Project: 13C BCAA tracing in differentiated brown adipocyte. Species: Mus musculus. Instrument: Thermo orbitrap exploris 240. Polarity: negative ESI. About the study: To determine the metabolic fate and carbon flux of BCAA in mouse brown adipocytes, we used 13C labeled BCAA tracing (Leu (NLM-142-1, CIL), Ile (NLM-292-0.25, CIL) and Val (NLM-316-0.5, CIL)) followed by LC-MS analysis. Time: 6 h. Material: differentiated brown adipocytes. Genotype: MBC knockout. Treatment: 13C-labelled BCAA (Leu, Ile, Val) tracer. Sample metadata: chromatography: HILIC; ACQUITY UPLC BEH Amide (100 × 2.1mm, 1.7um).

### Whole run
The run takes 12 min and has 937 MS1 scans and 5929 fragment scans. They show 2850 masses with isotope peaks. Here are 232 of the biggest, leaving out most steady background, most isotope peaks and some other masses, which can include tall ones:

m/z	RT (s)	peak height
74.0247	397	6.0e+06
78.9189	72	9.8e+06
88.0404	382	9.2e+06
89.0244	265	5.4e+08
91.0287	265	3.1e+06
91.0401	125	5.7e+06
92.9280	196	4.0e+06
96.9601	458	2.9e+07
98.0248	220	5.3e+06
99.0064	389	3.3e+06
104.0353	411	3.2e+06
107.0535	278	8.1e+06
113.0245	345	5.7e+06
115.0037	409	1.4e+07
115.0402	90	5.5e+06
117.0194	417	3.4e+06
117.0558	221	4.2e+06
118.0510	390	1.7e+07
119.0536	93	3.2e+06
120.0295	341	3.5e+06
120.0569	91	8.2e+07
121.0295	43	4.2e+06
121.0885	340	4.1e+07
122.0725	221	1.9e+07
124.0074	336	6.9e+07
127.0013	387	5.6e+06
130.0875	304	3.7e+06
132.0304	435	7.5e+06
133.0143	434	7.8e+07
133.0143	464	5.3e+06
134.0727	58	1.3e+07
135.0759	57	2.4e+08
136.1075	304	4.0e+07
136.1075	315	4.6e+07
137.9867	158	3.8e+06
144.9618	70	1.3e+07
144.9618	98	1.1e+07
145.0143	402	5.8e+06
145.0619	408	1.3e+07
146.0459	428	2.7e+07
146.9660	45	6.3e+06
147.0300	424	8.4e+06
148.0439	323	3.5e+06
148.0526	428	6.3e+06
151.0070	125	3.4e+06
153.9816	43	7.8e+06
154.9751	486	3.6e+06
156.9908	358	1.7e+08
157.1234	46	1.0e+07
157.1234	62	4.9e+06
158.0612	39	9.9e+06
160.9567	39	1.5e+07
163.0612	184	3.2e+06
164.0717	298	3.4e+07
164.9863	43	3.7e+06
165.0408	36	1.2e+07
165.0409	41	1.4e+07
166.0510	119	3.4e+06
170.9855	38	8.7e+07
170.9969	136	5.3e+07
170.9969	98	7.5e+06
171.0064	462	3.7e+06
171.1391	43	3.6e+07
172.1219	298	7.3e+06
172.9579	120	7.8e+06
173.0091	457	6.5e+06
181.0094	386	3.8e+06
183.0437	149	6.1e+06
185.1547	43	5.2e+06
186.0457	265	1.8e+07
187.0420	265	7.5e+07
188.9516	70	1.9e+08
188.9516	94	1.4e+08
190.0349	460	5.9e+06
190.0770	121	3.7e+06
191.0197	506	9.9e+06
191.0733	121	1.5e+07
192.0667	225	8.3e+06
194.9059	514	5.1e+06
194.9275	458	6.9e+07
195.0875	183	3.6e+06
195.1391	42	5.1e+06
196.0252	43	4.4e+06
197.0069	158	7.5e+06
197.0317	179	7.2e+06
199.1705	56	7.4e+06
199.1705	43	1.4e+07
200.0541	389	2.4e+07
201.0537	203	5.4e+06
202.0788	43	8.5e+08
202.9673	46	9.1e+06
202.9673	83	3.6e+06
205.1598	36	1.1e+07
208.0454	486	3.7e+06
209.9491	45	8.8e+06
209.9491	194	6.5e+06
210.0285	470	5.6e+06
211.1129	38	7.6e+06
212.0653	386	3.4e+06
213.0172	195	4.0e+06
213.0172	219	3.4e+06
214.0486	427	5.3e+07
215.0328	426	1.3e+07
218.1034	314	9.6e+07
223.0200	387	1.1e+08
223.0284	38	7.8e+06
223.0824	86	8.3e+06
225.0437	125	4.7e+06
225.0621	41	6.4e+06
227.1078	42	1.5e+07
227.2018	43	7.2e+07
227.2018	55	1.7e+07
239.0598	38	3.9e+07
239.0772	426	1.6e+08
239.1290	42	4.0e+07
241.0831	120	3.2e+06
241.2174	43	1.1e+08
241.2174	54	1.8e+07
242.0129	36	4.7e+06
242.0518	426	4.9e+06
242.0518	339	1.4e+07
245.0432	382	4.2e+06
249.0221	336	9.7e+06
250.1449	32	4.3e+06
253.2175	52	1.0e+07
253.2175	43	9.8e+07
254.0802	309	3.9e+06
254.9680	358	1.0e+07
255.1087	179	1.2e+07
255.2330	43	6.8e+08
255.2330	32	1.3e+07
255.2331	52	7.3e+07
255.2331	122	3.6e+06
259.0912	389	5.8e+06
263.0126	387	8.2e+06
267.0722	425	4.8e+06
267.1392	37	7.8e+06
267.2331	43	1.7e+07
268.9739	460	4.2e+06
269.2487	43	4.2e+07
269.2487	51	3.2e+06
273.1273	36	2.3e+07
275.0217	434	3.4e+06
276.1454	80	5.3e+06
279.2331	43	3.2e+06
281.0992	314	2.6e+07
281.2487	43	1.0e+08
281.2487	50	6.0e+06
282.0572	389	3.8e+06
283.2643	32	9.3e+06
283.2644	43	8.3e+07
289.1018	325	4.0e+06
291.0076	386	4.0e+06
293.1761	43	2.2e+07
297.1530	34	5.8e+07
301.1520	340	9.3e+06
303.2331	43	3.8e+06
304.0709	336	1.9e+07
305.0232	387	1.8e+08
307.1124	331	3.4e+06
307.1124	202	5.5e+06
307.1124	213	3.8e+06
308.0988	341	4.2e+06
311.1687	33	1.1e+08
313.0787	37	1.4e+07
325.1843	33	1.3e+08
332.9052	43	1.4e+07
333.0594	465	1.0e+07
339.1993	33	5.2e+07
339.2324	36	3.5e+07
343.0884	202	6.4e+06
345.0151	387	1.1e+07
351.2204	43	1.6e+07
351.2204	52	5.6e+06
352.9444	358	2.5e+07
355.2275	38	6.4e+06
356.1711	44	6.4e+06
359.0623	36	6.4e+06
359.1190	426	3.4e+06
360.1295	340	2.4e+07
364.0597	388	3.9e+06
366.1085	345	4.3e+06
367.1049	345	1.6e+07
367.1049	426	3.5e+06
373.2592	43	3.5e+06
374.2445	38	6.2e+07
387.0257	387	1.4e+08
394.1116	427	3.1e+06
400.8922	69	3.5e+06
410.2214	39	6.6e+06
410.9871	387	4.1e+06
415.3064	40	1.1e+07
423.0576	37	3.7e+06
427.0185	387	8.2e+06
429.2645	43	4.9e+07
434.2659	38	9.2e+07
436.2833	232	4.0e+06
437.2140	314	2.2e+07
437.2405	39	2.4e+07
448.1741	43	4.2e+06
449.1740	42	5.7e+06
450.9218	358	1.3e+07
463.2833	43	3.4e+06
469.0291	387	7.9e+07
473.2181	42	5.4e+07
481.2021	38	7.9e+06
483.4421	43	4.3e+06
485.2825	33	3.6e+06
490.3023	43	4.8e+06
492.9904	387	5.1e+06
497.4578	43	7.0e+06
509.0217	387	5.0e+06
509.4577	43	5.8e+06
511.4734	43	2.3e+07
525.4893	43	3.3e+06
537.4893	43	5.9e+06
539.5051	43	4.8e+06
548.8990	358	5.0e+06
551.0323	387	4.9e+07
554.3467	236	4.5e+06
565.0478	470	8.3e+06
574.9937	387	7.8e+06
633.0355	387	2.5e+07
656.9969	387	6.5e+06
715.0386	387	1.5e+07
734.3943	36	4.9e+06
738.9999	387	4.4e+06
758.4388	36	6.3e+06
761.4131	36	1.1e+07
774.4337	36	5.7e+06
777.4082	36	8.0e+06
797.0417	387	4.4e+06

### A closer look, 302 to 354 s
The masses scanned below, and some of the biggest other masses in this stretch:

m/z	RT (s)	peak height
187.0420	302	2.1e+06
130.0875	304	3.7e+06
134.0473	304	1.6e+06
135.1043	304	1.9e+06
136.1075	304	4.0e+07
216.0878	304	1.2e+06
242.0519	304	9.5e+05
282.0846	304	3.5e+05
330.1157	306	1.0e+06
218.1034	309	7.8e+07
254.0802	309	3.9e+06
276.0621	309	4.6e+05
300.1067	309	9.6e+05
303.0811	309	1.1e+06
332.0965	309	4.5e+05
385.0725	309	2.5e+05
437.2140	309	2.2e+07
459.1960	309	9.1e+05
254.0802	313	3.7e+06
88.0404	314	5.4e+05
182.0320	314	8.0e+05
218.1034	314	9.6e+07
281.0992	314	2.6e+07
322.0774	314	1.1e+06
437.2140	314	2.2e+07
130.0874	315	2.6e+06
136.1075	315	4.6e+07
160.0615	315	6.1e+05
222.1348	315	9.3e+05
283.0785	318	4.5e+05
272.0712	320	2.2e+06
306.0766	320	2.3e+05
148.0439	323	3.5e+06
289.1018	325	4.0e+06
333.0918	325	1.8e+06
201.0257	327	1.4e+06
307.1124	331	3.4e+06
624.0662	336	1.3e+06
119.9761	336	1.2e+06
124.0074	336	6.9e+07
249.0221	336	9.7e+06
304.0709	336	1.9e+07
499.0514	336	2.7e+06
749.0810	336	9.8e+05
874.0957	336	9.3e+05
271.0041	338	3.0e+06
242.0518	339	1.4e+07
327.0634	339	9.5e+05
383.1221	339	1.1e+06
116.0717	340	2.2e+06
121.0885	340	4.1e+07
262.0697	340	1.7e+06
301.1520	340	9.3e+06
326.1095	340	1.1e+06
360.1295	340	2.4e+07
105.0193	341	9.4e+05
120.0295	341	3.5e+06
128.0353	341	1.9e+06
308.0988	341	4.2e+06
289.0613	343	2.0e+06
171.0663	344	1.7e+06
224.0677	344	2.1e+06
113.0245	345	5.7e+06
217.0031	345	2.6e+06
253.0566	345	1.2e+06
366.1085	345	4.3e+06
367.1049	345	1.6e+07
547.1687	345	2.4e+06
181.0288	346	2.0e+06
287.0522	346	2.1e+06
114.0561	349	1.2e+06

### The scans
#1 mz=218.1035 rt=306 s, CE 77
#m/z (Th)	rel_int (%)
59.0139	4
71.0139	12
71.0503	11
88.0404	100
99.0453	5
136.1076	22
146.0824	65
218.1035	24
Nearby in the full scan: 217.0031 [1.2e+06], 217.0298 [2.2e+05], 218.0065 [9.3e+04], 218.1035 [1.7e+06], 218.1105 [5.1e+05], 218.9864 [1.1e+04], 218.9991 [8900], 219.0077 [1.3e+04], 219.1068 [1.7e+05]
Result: [M-H]- of pantothenic acid (C9H17NO5); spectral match. CC(C)(CO)C(O)C(=O)NCCC(=O)O.
Fragment ions: 218.1035 = C9H16NO5- precursor | 146.0824 = C6H12NO3- (loss of C3H4O2) | 99.0453 = C5H7O2- | 88.0404 = C3H6NO2- | 71.0503 = C4H7O- | 71.0139 = C3H3O2- | 59.0139 = C2H3O2- acetate or sugar cross-ring ion

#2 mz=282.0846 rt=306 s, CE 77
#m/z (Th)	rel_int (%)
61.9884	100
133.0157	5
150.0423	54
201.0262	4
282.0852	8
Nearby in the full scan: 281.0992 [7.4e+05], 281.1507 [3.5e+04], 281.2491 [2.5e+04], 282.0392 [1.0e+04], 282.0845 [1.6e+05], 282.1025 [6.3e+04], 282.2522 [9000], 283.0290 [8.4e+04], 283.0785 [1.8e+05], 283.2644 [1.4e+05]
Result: The ion is C10H12N5O5-.
Fragment ions: 282.0852 = C10H12N5O5- precursor | 201.0262 = C5H5N4O5- (loss of C5H7N) | 150.0423 = C5H4N5O-

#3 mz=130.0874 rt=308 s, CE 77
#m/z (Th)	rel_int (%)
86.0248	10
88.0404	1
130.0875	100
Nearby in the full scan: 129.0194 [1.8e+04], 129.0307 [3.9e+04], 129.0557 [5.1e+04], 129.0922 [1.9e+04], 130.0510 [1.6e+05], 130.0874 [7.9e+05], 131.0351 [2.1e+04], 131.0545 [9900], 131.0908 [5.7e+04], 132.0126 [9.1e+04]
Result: The ion is C6H12NO2-. May be an in-source fragment.
Fragment ions: 130.0875 = C6H12NO2- precursor | 88.0404 = C3H6NO2- (loss of C3H6) | 86.0248 = C3H4NO2- (loss of C3H8)

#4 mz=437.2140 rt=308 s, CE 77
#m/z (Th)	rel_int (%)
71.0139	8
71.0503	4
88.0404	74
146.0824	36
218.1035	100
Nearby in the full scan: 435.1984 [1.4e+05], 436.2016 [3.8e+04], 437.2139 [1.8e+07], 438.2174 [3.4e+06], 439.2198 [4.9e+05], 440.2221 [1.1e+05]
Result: Elutes with scan 1, and the two masses fit one molecule, C9H17NO5, as [M-H]- there and [2M-H]- here. That would make the ion C18H33N2O10-.
Fragment ions: 218.1035 = C9H16NO5- | 146.0824 = C6H12NO3- | 88.0404 = C3H6NO2- | 71.0503 = C4H7O- | 71.0139 = C3H3O2-

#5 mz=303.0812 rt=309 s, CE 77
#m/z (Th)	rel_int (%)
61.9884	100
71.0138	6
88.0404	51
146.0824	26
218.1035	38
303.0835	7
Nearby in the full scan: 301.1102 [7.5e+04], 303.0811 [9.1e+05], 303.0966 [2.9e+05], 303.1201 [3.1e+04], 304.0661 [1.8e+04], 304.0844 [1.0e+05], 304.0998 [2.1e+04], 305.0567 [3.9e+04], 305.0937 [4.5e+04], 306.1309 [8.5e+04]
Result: The ion is C9H16N2NaO8-. Another ion of the same compound would help confirm this.
Fragment ions: 303.0835 = C9H16N2NaO8- precursor | 146.0824 = C6H12NO3- | 88.0404 = C3H6NO2- | 71.0138 = C3H3O2-

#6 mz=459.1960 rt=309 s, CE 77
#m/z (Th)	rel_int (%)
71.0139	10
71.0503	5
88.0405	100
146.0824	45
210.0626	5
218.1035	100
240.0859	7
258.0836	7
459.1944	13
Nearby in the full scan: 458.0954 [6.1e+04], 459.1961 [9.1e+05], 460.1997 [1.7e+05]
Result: Elutes with scan 1, and the two masses fit one molecule, C9H17NO5, as [M-H]- there and [2M+Na-2H]- here. The ion is then C18H32N2NaO10-.
Fragment ions: 459.1944 = C18H32N2NaO10- precursor | 258.0836 = C7H16NO9- | 240.0859 = C9H15NNaO5- | 218.1035 = C9H16NO5- | 210.0626 = C6H12NO7- | 146.0824 = C6H12NO3- | 88.0405 = C3H6NO2- | 71.0503 = C4H7O- | 71.0139 = C3H3O2-

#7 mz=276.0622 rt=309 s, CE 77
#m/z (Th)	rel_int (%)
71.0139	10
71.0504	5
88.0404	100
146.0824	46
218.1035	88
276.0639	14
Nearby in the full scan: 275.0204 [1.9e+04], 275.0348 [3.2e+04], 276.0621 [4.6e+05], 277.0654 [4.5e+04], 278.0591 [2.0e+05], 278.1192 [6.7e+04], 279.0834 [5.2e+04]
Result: The ion is C9H16ClNNaO5-. Another ion of the same compound would help confirm this.
Fragment ions: 276.0639 = C9H16ClNNaO5- precursor | 218.1035 = C9H16NO5- (loss of ClNa) | 146.0824 = C6H12NO3- | 88.0404 = C3H6NO2- | 71.0504 = C4H7O- | 71.0139 = C3H3O2-

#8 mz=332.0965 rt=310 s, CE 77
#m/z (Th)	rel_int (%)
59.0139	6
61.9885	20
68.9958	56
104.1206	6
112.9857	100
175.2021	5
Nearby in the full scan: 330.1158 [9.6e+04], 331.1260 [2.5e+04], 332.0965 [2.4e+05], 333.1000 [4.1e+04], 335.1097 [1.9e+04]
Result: Comes out with scan 1, and together they fit one molecule, C9H17NO5, as [M-H]- there and [M+CF3COO]- here. So this ion is probably C11H17F3NO7-.
Fragment ions: 112.9857 = C2F3O2- | 68.9958 = CF3- | 59.0139 = C2H3O2-

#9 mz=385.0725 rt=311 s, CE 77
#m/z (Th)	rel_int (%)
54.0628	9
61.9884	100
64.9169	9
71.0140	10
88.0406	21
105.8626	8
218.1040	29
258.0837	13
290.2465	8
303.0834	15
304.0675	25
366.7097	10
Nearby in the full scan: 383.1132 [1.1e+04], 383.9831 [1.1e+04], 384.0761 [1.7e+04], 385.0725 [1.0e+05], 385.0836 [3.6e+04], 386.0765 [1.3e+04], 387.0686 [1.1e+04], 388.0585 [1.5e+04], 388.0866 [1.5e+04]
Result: Fragments with one fitting formula: 88.0406 C3H6NO2-, 71.0140 C3H3O2-.

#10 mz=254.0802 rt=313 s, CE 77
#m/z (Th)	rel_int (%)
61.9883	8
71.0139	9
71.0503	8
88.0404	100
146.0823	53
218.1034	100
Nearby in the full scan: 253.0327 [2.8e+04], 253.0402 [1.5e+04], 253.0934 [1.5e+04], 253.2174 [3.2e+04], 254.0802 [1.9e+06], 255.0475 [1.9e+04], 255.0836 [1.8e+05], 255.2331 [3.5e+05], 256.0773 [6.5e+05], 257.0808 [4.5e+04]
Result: [M+Cl]- of C9H17NO5: pantothenic acid, CC(C)(CO)C(O)C(=O)NCCC(=O)O.
Fragment ions: 218.1034 = C9H16NO5- (loss of HCl) | 146.0823 = C6H12NO3- | 88.0404 = C3H6NO2- | 71.0503 = C4H7O- | 71.0139 = C3H3O2-
Possible structures for C9H17NO5 [M+Cl]- (probability): pantothenic acid, CC(C)(CO)C(O)C(=O)NCCC(=O)O 0.97 | not listed 0.03

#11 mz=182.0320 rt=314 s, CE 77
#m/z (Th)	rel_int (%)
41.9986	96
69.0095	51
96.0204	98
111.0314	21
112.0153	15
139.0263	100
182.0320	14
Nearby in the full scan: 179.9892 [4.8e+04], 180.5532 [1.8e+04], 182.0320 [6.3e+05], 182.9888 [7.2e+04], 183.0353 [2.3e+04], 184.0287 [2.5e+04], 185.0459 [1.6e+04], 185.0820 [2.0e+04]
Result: Likely formula C5H5N5O3 ([M-H]-, ion C5H4N5O3-).
Fragment ions: 182.0320 = C5H4N5O3- precursor | 139.0263 = C4H3N4O2- (loss of HNCO) | 112.0153 = C3H2N3O2- (loss of C2H2N2O) | 96.0204 = C3H2N3O- (loss of C2H2N2O2) | 69.0095 = C2HN2O- | 41.9986 = CNO-
Possible structures for C5H5N5O3 [M-H]- (probability): Spiroiminodihydantoin, NC1=NC2(NC(=O)NC2=O)C(=O)N1 0.19 | 5-amino-3,7-dihydropurine-2,6,8-trione, NC12NC(=O)N=C1NC(=O)NC2=O 0.13 | 2-amino-4-hydroxy-1,9-dihydropurine-6,8-dione, NC1=NC2(O)NC(=O)N=C2C(=O)N1 0.07 | 2-amino-2-hydroxy-1,9-dihydropurine-6,8-dione, NC1(O)N=C2NC(=O)N=C2C(=O)N1 0.05 | 6-(hydroxyamino)-7,9-dihydro-1H-purine-2,8-dione, O=c1nc2[nH]c(=O)[nH]c2c(NO)[nH]1 0.05 | not listed 0.51

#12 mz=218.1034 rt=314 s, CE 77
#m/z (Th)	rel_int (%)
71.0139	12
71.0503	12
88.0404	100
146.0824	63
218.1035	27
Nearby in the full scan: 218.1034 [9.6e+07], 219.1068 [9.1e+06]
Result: Comes out with scan 10, and together they fit one molecule, C9H17NO5, as [M+Cl]- there and [M-H]- here. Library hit: pantothenic acid; C9H17NO5; [M-H]-; CC(C)(CO)C(O)C(=O)NCCC(=O)O.
Fragment ions: 218.1035 = C9H16NO5- precursor | 146.0824 = C6H12NO3- (loss of C3H4O2) | 88.0404 = C3H6NO2- | 71.0503 = C4H7O- | 71.0139 = C3H3O2-

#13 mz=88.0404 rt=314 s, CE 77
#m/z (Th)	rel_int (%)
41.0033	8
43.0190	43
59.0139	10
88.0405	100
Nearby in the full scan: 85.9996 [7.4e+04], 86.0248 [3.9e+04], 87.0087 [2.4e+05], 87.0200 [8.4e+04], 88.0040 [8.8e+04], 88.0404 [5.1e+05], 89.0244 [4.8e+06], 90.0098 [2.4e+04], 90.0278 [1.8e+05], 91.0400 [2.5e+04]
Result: Appears at about the same time as scan 10, whose fragments include this mass, so it may be a piece broken off in the ion source. From this scan alone: The ion is C3H6NO2-. May be an in-source fragment.
Fragment ions: 88.0405 = C3H6NO2- precursor | 59.0139 = C2H3O2- (loss of CH3N) | 43.0190 = C2H3O- (loss of CH3NO) | 41.0033 = C2HO- (loss of CH5NO)

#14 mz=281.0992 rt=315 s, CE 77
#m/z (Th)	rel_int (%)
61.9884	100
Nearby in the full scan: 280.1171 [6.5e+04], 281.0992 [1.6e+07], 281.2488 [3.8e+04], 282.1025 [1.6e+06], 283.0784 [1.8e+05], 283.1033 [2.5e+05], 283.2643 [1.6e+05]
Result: Appears at about the same time as scan 10, and together they fit one molecule, C9H17NO5, as [M+Cl]- there and [M+NO3]- here. So this ion is probably C9H17N2O8-.

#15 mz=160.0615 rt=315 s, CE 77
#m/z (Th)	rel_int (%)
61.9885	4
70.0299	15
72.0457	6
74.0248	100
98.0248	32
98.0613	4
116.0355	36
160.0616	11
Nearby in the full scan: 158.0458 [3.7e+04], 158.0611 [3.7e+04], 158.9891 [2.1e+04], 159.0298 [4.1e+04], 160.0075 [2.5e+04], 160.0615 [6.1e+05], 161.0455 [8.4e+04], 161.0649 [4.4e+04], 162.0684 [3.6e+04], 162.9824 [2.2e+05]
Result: C6H11NO4, [M-H]-, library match (level 2). SMILES C(=O)(O)C(NC(C)=O)C(C)O A positional isomer or stereoisomer could give the same spectrum.
Fragment ions: 160.0616 = C6H10NO4- precursor | 116.0355 = C4H6NO3- (loss of C2H4O) | 98.0248 = C4H4NO2- (loss of C2H6O2) | 74.0248 = C2H4NO2- glycinate | 72.0457 = C3H6NO- (loss of C3H4O3) | 70.0299 = C3H4NO- (loss of C3H6O3)

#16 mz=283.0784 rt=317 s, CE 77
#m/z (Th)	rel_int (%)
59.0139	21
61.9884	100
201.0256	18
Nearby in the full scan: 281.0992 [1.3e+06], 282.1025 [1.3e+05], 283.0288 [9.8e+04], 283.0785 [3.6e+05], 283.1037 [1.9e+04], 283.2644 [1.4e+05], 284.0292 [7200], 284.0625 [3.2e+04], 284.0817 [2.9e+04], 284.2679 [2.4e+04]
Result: Precursor ion composition C8H15N2O9-; no structure assigned.
Fragment ions: 59.0139 = C2H3O2-

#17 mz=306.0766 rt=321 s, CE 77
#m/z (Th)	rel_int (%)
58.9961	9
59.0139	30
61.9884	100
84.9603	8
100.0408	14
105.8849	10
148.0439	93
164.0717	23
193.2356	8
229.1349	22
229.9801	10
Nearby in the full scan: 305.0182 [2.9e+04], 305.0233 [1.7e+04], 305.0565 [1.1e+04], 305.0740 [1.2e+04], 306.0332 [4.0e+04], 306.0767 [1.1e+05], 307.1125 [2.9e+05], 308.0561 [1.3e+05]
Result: The ion is best explained as C10H16N3O6S-.
Fragment ions: 164.0717 = C9H10NO2- | 148.0439 = C5H10NO2S- | 100.0408 = C4H6NO2- | 59.0139 = C2H3O2- | 58.9961 = C2H3S-

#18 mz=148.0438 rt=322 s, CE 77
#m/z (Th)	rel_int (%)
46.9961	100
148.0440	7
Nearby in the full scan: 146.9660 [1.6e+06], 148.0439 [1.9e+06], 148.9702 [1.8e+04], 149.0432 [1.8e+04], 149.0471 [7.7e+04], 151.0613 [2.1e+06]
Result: [M-H]- of C5H11NO2S: Methionine, CSCCC(N)C(=O)O.
Fragment ions: 148.0440 = C5H10NO2S- precursor | 46.9961 = CH3S-
Possible structures for C5H11NO2S [M-H]- (probability): Methionine, CSCCC(N)C(=O)O 0.90 | not listed 0.10

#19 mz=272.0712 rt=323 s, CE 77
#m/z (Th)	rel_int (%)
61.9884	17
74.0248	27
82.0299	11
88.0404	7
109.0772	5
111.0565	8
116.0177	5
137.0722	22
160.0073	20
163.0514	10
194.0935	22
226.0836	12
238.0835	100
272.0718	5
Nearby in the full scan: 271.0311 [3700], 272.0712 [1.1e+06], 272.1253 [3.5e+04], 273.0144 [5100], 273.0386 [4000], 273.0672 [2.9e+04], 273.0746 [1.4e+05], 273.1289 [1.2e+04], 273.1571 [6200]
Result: The ion is C10H14N3O4S-.
Fragment ions: 272.0718 = C10H14N3O4S- precursor | 238.0835 = C10H12N3O4- (loss of H2S) | 226.0836 = C9H12N3O4- (loss of CH2S) | 194.0935 = C9H12N3O2- (loss of CH2O2S) | 163.0514 = C8H7N2O2- | 160.0073 = C5H6NO3S- | 137.0722 = C7H9N2O- | 116.0177 = C4H6NOS- | 111.0565 = C5H7N2O- | 109.0772 = C6H9N2- | 88.0404 = C3H6NO2- | 82.0299 = C4H4NO- | 74.0248 = C2H4NO2-

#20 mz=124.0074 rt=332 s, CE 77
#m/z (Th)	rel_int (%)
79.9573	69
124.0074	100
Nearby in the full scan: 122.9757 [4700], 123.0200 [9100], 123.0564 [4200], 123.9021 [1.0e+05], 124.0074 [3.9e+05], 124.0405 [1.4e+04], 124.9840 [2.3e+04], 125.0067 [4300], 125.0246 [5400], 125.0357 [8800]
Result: [M-H]- of C2H7NO3S: Taurine, NCCS(=O)(=O)O.
Possible structures for C2H7NO3S [M-H]- (probability): Taurine, NCCS(=O)(=O)O 0.93 | not listed 0.07

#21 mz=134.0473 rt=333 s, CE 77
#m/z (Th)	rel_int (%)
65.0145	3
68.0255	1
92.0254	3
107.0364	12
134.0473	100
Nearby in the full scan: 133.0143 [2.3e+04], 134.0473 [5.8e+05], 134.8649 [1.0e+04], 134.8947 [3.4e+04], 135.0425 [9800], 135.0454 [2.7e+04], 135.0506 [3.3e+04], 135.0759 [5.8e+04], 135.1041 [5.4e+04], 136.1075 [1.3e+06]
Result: The ion is C5H4N5-.
Fragment ions: 134.0473 = C5H4N5- precursor | 107.0364 = C4H3N4- (loss of HCN) | 92.0254 = C4H2N3- (loss of CH2N2) | 65.0145 = C3HN2- (loss of C2H3N3)

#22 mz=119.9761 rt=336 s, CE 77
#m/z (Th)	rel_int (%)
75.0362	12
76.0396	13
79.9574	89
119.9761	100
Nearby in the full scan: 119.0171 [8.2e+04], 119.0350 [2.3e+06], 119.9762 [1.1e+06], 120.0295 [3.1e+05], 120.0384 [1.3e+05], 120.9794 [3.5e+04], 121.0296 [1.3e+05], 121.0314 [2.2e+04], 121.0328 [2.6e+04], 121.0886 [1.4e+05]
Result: Likely formula C2H3NO3S ([M-H]-, ion C2H2NO3S-).
Possible structures for C2H3NO3S [M-H]- (probability): cyanomethanesulfonic acid, N#CCS(=O)(=O)O 0.45 | 1H-azirine-2-sulfonic acid, O=S(=O)(O)C1=CN1 0.04 | not listed 0.51

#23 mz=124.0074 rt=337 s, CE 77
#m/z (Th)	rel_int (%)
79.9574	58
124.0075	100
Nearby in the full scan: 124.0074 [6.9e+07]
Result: [M-H]- of C2H7NO3S: Taurine, NCCS(=O)(=O)O.
Possible structures for C2H7NO3S [M-H]- (probability): Taurine, NCCS(=O)(=O)O 0.97 | not listed 0.03

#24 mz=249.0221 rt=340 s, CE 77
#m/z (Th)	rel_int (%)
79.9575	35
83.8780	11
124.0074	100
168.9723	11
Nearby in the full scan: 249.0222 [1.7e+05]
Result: Elutes with scan 20, and the two masses fit one molecule, C2H7NO3S, as [M-H]- there and [2M-H]- here. That would make the ion C4H13N2O6S2-.
Fragment ions: 124.0074 = C2H6NO3S-

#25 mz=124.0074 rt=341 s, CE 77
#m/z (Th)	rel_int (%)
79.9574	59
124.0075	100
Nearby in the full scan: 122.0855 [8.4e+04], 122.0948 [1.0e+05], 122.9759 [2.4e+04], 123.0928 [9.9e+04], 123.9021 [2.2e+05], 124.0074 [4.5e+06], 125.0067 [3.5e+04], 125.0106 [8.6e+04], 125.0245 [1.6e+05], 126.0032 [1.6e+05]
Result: [M-H]- of C2H7NO3S: Taurine, NCCS(=O)(=O)O.
Possible structures for C2H7NO3S [M-H]- (probability): Taurine, NCCS(=O)(=O)O 0.97 | not listed 0.03

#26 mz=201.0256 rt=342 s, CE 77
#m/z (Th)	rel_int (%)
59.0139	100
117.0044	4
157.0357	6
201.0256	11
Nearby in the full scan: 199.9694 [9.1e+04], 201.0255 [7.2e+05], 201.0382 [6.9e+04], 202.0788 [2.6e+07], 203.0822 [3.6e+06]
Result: Candidate ion formulas, none certain: C5H13O4S2- 0.08.

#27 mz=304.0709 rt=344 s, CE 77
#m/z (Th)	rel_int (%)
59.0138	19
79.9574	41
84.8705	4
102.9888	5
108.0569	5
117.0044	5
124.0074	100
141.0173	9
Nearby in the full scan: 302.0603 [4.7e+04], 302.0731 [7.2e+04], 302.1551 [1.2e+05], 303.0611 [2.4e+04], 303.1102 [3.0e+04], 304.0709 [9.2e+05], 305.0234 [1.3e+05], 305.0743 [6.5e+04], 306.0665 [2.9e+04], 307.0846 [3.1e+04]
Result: Candidate ion formulas, none certain: C8H18NO9S- 0.53. Top candidate: [M-H]- of C8H19NO9S. If C8H18NO9S-: assigned ions: 124.0074 C2H6NO3S-, 59.0138 C2H3O2-. Neutral losses: C6H12O6 to 124.0074.

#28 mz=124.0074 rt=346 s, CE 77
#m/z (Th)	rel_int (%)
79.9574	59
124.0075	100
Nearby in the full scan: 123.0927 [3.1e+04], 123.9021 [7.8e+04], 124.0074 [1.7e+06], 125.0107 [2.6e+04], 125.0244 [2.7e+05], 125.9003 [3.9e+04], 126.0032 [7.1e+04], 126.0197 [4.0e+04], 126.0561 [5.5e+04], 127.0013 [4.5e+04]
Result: [M-H]- of C2H7NO3S: Taurine, NCCS(=O)(=O)O. Class: Organic sulfonic acids and derivatives.
Possible structures for C2H7NO3S [M-H]- (probability): Taurine, NCCS(=O)(=O)O 0.97 | not listed 0.03

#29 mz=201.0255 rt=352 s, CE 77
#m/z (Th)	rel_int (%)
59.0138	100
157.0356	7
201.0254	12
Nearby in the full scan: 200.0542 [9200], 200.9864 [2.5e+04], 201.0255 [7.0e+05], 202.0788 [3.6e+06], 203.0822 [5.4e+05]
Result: Candidate ion formulas, none certain: C5H13O4S2- 0.20.

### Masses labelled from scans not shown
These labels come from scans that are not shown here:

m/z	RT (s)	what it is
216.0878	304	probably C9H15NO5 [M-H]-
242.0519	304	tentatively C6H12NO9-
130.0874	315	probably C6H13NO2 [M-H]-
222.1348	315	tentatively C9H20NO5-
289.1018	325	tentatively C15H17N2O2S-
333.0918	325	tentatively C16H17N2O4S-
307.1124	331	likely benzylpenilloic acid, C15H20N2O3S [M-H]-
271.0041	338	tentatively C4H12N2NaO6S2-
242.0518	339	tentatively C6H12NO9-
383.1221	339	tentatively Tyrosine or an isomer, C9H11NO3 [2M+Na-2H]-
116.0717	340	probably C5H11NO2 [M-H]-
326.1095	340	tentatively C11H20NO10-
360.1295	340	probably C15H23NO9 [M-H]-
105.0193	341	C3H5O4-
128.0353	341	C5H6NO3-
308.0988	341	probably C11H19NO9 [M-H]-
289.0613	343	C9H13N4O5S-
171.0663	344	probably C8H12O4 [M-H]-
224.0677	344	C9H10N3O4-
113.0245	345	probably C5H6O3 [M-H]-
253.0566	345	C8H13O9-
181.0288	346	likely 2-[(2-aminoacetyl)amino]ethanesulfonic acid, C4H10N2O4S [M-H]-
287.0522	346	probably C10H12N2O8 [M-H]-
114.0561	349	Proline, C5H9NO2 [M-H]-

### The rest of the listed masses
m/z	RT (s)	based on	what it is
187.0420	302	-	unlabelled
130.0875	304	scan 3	C6H12NO2-
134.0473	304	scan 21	C5H4N5-
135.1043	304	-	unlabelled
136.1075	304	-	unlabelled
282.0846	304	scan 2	C10H12N5O5-
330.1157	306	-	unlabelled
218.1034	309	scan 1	putatively pantothenic acid, C9H17NO5 [M-H]-
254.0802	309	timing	probably [M+Cl]- of the molecule that gives 218.1034 (putatively pantothenic acid)
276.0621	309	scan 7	probably C9H16ClNNaO5-
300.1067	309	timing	probably [M-H+CH3COONa]- of the molecule that gives 218.1034 (putatively pantothenic acid)
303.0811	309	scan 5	probably C9H16N2NaO8-
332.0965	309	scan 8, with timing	probably [M+CF3COO]- of the molecule that gives 218.1034 (putatively pantothenic acid)
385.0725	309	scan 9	unlabelled
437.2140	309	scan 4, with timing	probably [2M-H]- of the molecule that gives 218.1034 (putatively pantothenic acid)
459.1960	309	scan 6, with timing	probably [2M+Na-2H]- of the molecule that gives 218.1034 (putatively pantothenic acid)
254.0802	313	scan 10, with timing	probably [M+Cl]- of the molecule that gives 218.1034 (putatively pantothenic acid)
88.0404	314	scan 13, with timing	C3H6NO2-, probably an in-source fragment of the molecule that gives 218.1034 (putatively pantothenic acid)
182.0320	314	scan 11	probably C5H5N5O3 [M-H]-
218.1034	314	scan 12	putatively pantothenic acid, C9H17NO5 [M-H]-
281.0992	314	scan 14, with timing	probably [M+NO3]- of the molecule that gives 218.1034 (putatively pantothenic acid)
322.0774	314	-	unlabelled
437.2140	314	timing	probably [2M-H]- of the molecule that gives 218.1034 (putatively pantothenic acid)
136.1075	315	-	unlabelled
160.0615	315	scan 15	putatively CC(=O)NC(C(=O)O)C(C)O, C6H11NO4 [M-H]-
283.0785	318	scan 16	C8H15N2O9-
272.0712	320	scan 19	C10H14N3O4S-
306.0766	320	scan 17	C10H16N3O6S-
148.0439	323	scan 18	Methionine, C5H11NO2S [M-H]-
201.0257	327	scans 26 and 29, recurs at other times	unlabelled (perhaps background, or a peak's tail)
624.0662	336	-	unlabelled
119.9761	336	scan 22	probably C2H3NO3S [M-H]-
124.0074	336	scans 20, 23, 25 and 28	Taurine, C2H7NO3S [M-H]-
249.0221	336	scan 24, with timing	probably [2M-H]- of the molecule that gives 124.0074 (Taurine)
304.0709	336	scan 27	unlabelled
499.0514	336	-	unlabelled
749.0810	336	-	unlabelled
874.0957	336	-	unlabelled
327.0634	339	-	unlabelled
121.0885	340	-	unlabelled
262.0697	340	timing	probably [M-H+CH3COONa]- of the molecule that gives 383.1221 (tentatively Tyrosine or an isomer)
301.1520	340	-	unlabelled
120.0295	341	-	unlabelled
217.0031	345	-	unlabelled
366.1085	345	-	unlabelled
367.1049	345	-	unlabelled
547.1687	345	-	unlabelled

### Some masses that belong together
- At 309 s, 6 masses probably come from one molecule, putatively pantothenic acid (C9H17NO5): 218.1034 [M-H]-, 254.0802 [M+Cl]-, 300.1067 [M-H+CH3COONa]-, 332.0965 [M+CF3COO]-, 437.2140 [2M-H]- and 459.1960 [2M+Na-2H]-.
- At 314 s, 5 masses probably come from one molecule, putatively pantothenic acid (C9H17NO5): 218.1034 [M-H]-, 254.0802 [M+Cl]-, 281.0992 [M+NO3]-, 437.2140 [2M-H]- and 88.0404 fragment.
- At 336 s, 2 masses probably come from one molecule, Taurine (C2H7NO3S): 124.0074 [M-H]- and 249.0221 [2M-H]-.
- At 339 s, 2 masses probably come from one molecule, tentatively Tyrosine or an isomer (C9H11NO3): 383.1221 [2M+Na-2H]- and 262.0697 [M-H+CH3COONa]-.